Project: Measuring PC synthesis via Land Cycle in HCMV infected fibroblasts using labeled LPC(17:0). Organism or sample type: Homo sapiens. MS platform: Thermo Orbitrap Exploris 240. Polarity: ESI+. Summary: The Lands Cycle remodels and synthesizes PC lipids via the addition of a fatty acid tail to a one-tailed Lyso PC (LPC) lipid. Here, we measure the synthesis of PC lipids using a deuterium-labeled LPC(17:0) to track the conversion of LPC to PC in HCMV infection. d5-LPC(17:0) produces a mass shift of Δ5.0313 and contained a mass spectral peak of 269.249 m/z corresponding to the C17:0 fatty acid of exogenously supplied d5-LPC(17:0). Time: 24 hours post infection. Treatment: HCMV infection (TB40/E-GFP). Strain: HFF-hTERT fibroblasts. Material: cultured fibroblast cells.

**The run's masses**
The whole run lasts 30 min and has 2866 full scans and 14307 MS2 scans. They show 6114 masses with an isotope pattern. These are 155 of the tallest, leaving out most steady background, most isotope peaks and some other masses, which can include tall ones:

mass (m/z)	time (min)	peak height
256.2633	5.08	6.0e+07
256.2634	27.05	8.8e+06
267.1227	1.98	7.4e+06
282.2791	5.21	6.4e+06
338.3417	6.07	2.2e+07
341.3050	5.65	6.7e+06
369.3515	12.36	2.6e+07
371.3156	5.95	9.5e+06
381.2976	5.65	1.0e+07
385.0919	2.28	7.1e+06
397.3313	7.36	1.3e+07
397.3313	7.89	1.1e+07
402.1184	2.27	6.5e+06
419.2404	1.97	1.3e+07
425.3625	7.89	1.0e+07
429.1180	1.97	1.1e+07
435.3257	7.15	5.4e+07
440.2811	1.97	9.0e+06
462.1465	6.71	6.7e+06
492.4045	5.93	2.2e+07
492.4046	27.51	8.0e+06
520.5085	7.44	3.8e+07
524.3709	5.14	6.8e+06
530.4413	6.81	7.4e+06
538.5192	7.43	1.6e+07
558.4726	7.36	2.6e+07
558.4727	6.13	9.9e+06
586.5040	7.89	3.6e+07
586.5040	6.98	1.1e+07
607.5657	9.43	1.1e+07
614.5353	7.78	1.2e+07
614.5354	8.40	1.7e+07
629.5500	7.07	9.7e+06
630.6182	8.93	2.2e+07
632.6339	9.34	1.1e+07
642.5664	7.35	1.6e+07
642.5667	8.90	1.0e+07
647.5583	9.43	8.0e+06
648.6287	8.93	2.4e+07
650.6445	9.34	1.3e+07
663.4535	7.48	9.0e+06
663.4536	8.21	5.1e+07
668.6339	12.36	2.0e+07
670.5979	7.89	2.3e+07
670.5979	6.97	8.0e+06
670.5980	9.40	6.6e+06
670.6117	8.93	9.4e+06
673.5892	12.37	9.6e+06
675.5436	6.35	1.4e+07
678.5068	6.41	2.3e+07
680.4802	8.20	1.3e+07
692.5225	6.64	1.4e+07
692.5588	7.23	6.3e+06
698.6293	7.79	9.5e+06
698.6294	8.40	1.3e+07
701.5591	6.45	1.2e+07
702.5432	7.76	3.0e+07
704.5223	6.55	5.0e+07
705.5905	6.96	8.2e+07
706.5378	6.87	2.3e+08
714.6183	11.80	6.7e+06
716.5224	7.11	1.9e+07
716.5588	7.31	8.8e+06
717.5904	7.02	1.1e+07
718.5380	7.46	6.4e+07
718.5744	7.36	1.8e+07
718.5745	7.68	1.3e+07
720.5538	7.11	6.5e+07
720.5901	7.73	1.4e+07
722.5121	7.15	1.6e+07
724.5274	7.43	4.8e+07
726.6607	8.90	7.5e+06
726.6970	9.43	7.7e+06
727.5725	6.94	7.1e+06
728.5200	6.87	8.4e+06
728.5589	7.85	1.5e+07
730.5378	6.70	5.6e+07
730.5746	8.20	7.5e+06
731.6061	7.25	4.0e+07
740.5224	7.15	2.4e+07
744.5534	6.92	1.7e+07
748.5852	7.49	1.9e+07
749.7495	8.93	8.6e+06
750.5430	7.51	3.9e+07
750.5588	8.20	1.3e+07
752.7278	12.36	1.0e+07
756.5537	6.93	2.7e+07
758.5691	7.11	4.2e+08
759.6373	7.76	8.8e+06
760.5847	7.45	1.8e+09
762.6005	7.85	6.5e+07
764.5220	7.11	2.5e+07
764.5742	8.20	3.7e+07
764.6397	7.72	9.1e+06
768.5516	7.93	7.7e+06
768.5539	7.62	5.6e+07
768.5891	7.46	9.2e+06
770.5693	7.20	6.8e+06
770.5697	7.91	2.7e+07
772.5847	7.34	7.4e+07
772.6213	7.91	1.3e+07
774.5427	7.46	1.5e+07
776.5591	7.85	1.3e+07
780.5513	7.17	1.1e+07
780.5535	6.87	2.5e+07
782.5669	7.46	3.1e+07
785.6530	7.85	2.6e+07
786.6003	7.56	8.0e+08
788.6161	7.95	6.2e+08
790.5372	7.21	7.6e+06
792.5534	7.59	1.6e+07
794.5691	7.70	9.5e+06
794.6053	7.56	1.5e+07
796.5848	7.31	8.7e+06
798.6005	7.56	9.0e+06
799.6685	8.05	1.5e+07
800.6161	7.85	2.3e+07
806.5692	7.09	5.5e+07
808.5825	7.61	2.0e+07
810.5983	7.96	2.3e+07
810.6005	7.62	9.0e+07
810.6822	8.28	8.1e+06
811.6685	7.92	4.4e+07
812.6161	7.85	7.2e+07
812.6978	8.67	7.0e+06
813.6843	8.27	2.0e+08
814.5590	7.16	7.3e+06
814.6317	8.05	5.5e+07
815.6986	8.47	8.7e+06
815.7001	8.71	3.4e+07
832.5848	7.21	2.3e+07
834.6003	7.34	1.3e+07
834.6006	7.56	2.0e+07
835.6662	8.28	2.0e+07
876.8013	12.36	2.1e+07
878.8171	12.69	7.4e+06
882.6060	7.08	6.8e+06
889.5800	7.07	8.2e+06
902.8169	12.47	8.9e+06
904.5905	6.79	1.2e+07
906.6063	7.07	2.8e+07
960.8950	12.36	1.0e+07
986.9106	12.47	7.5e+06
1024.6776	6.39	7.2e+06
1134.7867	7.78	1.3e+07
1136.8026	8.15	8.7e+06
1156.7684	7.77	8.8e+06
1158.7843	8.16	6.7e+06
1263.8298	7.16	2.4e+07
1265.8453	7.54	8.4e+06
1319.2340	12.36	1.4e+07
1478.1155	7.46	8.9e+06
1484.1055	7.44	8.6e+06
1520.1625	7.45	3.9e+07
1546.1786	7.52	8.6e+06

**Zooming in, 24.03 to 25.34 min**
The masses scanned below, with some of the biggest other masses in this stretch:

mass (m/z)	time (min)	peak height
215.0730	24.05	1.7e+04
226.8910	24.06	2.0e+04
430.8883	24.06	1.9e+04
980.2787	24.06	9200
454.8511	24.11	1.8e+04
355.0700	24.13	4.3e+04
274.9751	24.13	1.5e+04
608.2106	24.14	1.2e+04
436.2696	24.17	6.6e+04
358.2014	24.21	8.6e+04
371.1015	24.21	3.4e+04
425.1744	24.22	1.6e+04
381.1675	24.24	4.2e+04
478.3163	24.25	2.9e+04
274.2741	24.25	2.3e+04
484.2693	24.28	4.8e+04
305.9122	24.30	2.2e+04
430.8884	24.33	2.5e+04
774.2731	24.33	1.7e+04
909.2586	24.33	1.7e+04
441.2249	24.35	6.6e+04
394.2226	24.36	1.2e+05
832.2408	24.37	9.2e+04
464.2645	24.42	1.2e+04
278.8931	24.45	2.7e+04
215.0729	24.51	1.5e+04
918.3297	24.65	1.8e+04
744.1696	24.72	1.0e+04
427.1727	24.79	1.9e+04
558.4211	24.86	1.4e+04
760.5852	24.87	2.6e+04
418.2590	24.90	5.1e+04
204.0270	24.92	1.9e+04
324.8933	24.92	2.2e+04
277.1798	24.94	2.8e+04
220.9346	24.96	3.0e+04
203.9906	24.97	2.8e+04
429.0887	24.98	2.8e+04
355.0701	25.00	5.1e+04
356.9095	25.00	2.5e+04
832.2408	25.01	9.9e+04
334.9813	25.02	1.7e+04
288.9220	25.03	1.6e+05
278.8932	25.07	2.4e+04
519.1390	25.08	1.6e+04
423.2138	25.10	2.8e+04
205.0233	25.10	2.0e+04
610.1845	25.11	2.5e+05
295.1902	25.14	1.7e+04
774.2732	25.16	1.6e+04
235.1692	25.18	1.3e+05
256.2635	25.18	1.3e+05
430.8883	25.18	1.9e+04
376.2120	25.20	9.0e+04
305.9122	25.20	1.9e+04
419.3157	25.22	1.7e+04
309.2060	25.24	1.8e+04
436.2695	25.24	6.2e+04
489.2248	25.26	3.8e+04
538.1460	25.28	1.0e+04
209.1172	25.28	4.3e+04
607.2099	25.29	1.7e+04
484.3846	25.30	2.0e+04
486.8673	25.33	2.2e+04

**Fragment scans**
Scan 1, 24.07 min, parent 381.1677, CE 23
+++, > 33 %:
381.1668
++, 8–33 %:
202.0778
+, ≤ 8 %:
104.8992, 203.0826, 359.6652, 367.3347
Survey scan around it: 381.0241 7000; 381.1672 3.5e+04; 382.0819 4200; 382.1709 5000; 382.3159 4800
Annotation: No confident match or formula.

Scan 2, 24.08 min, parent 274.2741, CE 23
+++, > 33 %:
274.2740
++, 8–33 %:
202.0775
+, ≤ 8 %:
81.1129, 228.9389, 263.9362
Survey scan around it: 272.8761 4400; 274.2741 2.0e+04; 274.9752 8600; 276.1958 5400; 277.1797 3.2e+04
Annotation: Ion formula probably C16H36NO2+.

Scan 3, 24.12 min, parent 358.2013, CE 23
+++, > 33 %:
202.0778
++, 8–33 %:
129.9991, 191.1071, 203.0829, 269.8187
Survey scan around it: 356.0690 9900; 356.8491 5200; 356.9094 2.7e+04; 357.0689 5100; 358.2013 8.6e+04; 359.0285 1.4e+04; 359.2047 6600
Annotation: Ion formula probably C21H28NO4+. This scan alone may not settle the call. Much of the strong signal is not assigned to this ion.

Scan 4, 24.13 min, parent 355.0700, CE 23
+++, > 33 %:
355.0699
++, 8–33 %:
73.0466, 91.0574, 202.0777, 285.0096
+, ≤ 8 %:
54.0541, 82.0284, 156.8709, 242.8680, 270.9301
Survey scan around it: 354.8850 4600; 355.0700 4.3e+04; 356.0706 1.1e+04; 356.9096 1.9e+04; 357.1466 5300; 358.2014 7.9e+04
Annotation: Likely siloxane background ion.

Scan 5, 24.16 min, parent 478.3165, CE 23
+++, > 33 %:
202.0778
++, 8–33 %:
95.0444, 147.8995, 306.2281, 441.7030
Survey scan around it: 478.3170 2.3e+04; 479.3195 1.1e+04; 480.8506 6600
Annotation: Ion formula probably C27H44NO6+.
Peak assignments: 306.2281 C15H32NO5+ loss of C12H12O

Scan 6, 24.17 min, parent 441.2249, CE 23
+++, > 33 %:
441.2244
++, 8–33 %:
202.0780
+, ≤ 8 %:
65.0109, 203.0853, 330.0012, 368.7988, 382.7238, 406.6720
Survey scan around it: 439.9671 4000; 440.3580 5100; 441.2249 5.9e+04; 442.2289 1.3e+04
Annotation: Ion formula probably C24H34NaO6+. This scan alone may not settle the call.
Chance of each structure for C24H34O6 [M+Na]+: COCC(Cc1ccc(OC)c(OC)c1)C(COC)Cc1ccc(OC)c(OC)c1, p=24% | something else, p=76%
Peak assignments: 203.0853 C16H11+ | 441.2244 C24H34NaO6+ (precursor)

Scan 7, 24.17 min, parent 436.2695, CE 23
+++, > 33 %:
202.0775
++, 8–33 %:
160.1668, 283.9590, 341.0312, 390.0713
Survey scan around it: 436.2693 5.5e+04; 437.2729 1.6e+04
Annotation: Ion formula probably C24H38NO6+.

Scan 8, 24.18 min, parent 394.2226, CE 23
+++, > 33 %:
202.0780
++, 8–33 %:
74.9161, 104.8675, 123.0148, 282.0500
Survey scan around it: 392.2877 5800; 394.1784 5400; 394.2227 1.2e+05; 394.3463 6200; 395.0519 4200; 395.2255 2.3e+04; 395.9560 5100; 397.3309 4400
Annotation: Formula candidates: C21H32NO6+, score 0.25.

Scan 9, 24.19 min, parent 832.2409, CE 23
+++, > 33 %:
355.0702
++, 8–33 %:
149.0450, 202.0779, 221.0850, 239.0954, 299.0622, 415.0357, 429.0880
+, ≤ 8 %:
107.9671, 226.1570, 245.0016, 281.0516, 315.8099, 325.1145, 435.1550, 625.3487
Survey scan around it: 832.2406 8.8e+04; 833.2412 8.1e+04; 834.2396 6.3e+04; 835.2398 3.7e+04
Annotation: Likely siloxane background ion.

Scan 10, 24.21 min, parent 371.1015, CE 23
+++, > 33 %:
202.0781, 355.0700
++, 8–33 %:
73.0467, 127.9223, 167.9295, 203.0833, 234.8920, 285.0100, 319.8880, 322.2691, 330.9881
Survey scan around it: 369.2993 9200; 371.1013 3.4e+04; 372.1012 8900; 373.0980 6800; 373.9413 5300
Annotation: Likely siloxane background ion. This scan alone may not settle the call.

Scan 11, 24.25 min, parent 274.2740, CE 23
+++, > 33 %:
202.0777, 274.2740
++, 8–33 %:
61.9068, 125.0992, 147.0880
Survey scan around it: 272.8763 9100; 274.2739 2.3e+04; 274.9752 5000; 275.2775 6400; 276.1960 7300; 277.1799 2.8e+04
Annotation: Ion formula probably C16H36NO2+.

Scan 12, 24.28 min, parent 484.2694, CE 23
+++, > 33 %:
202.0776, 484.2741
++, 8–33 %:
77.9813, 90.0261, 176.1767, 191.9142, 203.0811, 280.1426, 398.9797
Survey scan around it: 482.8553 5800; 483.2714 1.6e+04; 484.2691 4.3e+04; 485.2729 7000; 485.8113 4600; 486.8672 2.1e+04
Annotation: Formula candidates: C20H44N3O6P2+, score 0.33.

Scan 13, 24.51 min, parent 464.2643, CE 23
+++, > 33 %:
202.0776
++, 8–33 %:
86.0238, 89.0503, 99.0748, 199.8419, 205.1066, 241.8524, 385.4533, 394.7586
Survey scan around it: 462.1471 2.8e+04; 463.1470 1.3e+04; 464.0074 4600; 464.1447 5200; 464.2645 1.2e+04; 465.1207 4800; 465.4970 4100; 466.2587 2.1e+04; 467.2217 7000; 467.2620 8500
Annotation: Formula candidates: C25H38NO7+, score 0.22.

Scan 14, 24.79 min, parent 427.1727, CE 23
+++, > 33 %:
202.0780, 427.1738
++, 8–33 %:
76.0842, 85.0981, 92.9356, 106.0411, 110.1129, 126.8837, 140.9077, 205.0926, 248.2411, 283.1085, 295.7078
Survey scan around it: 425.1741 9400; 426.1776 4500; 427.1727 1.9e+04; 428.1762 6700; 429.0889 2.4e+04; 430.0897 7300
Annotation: Formula candidates: C17H32O10P+, score 0.16.

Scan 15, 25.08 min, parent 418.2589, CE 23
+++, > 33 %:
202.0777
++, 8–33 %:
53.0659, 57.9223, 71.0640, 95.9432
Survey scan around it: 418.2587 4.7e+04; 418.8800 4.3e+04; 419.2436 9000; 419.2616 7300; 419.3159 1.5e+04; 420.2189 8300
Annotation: Ion formula probably C24H36NO5+.

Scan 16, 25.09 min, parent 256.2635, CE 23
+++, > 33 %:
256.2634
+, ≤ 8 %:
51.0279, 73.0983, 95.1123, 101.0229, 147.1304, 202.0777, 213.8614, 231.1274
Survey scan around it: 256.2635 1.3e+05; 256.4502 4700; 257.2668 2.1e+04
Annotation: Ion formula probably C16H34NO+. This ion alone may not settle the call.

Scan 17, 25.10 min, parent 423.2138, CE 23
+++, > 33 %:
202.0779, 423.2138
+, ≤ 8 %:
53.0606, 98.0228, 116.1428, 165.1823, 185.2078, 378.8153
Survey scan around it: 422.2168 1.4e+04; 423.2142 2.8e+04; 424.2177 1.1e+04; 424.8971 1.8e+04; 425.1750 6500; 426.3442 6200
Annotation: Unknown.

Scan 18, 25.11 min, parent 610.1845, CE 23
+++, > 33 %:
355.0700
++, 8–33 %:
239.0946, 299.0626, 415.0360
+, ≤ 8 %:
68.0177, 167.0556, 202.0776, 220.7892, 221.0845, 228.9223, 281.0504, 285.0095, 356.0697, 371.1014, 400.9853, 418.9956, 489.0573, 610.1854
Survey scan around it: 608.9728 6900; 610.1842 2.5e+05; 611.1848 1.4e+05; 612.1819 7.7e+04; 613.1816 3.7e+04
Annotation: Likely siloxane background ion.

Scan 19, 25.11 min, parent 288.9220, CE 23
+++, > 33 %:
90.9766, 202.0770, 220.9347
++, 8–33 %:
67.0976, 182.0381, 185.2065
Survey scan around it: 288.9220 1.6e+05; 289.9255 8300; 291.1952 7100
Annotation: Likely inorganic or metal-containing ion. This scan alone may not settle the call.

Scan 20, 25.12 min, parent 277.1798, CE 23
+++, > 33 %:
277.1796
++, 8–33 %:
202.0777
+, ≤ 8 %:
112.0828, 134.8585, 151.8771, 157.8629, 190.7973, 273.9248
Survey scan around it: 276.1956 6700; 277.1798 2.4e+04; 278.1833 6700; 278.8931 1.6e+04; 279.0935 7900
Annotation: Ion formula probably C17H25O3+. This scan alone may not settle the call.

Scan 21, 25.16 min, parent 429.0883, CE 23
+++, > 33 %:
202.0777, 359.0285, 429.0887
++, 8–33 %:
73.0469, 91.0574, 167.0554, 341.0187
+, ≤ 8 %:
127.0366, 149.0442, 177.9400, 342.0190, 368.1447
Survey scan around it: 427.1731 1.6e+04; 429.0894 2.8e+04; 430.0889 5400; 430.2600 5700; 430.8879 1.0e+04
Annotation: Likely siloxane background ion.

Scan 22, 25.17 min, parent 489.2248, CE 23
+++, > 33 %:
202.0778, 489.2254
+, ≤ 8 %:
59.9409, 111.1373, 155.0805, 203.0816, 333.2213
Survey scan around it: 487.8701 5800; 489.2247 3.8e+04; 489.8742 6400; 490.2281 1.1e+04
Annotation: Unassigned.

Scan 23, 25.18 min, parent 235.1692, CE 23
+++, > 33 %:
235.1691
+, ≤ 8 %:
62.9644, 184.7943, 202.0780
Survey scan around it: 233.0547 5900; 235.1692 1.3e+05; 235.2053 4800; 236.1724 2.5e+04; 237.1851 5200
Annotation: Ion formula probably C15H23O2+.

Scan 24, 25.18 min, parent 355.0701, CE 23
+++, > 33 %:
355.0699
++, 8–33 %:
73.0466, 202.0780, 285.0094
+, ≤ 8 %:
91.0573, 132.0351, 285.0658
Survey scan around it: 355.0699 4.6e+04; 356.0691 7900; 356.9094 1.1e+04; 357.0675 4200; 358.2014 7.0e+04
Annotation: Likely siloxane background ion.

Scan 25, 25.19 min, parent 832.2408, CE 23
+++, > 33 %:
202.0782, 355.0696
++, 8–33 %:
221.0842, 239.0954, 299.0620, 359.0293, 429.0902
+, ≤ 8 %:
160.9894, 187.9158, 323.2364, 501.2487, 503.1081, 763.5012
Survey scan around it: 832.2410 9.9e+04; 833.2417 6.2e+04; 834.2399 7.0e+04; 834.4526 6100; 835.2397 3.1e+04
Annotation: Likely siloxane background ion.

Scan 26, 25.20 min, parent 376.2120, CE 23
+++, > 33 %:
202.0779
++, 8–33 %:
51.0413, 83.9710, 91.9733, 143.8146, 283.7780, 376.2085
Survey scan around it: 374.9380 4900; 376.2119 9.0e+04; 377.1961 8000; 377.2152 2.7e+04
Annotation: Ion formula probably C21H30NO5+. This ion alone may not settle the call.

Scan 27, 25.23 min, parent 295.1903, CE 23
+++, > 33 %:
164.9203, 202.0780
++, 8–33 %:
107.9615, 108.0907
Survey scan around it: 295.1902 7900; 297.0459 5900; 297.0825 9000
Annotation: Ion formula probably C17H27O4+. This ion alone may not settle the call. Much of the strong signal is not assigned to this ion.

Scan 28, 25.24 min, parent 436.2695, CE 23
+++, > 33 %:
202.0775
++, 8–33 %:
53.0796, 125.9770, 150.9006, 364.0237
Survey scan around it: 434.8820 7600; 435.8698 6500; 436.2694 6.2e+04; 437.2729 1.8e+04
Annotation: Ion formula probably C24H38NO6+.

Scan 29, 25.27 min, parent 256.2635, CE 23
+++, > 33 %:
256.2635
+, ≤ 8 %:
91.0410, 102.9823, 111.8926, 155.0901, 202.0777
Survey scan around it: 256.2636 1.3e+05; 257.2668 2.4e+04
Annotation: Ion formula probably C16H34NO+. This ion alone may not settle the call.

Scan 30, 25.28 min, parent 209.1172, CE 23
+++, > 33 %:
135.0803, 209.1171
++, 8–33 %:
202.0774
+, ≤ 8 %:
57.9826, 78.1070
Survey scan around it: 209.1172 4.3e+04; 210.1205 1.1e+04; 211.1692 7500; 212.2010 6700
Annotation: C12H17O3+; most likely C12H16O3 as [M+H]+. No structure assigned.
Chance of each structure for C12H16O3 [M+H]+: ethyl 2-(4-methoxyphenyl)propanoate, CCOC(=O)C(C)c1ccc(OC)cc1, p=10% | something else, p=90%
Peak assignments: 135.0803 C9H11O+ loss of C3H6O2 | 209.1171 C12H17O3+ (precursor)

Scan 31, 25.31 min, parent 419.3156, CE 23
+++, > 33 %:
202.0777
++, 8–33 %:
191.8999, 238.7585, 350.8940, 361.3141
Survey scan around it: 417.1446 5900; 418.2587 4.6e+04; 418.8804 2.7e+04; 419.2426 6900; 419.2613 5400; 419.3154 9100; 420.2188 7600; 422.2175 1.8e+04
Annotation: Ion formula probably C26H43O4+. The spectrum may be mixed.

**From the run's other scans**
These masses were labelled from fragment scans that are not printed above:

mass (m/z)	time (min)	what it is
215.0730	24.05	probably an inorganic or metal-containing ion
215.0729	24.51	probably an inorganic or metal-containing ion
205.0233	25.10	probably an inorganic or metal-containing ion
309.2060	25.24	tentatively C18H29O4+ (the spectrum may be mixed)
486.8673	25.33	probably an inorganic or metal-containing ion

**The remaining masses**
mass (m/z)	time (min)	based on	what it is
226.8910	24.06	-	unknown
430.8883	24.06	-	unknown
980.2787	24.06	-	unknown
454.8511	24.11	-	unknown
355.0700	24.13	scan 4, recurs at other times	probably a siloxane background ion (perhaps background, or a peak's tail)
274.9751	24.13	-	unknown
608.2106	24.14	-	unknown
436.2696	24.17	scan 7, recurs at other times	tentatively C24H38NO6+ (perhaps background, or a peak's tail)
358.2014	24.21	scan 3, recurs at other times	tentatively C21H28NO4+ (the spectrum may be mixed) (perhaps background, or a peak's tail)
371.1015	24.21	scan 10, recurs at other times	probably a siloxane background ion (perhaps background, or a peak's tail)
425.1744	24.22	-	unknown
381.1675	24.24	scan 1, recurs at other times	unknown (perhaps background, or a peak's tail)
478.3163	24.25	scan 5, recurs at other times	tentatively C27H44NO6+ (perhaps background, or a peak's tail)
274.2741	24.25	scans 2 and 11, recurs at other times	tentatively C16H36NO2+ (perhaps background, or a peak's tail)
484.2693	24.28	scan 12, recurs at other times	unknown (perhaps background, or a peak's tail)
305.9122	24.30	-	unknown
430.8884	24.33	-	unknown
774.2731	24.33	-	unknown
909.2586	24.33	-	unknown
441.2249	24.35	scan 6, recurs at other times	tentatively C24H34NaO6+ (perhaps background, or a peak's tail)
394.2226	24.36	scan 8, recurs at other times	unknown (perhaps background, or a peak's tail)
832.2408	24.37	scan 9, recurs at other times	probably a siloxane background ion (perhaps background, or a peak's tail)
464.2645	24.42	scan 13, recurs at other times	unknown (perhaps background, or a peak's tail)
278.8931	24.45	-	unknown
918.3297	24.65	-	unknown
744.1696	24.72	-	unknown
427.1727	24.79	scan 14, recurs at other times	unknown (perhaps background, or a peak's tail)
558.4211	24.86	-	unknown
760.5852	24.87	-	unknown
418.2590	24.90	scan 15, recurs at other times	tentatively C24H36NO5+ (perhaps background, or a peak's tail)
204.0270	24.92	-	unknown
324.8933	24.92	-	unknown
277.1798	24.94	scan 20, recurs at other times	tentatively C17H25O3+ (perhaps background, or a peak's tail)
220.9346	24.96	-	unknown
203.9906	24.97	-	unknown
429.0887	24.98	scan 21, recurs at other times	probably a siloxane background ion (perhaps background, or a peak's tail)
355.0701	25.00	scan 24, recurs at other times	probably a siloxane background ion (perhaps background, or a peak's tail)
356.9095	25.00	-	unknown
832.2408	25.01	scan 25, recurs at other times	probably a siloxane background ion (perhaps background, or a peak's tail)
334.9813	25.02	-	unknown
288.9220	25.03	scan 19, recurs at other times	probably an inorganic or metal-containing ion (perhaps background, or a peak's tail)
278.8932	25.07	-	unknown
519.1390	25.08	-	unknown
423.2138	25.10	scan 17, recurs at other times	unknown (perhaps background, or a peak's tail)
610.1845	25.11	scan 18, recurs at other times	probably a siloxane background ion (perhaps background, or a peak's tail)
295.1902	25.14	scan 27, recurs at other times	tentatively C17H27O4+ (the spectrum may be mixed) (perhaps background, or a peak's tail)
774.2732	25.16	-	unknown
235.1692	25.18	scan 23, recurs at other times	tentatively C15H23O2+ (perhaps background, or a peak's tail)
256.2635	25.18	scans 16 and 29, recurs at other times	tentatively C16H34NO+ (perhaps background, or a peak's tail)
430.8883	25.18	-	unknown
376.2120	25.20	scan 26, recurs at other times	tentatively C21H30NO5+ (perhaps background, or a peak's tail)
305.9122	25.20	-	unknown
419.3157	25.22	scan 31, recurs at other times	tentatively C26H43O4+ (the spectrum may be mixed) (perhaps background, or a peak's tail)
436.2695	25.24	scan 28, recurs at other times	tentatively C24H38NO6+ (perhaps background, or a peak's tail)
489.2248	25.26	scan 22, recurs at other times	unknown (perhaps background, or a peak's tail)
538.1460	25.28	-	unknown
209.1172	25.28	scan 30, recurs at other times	probably C12H16O3 [M+H]+ (perhaps background, or a peak's tail)
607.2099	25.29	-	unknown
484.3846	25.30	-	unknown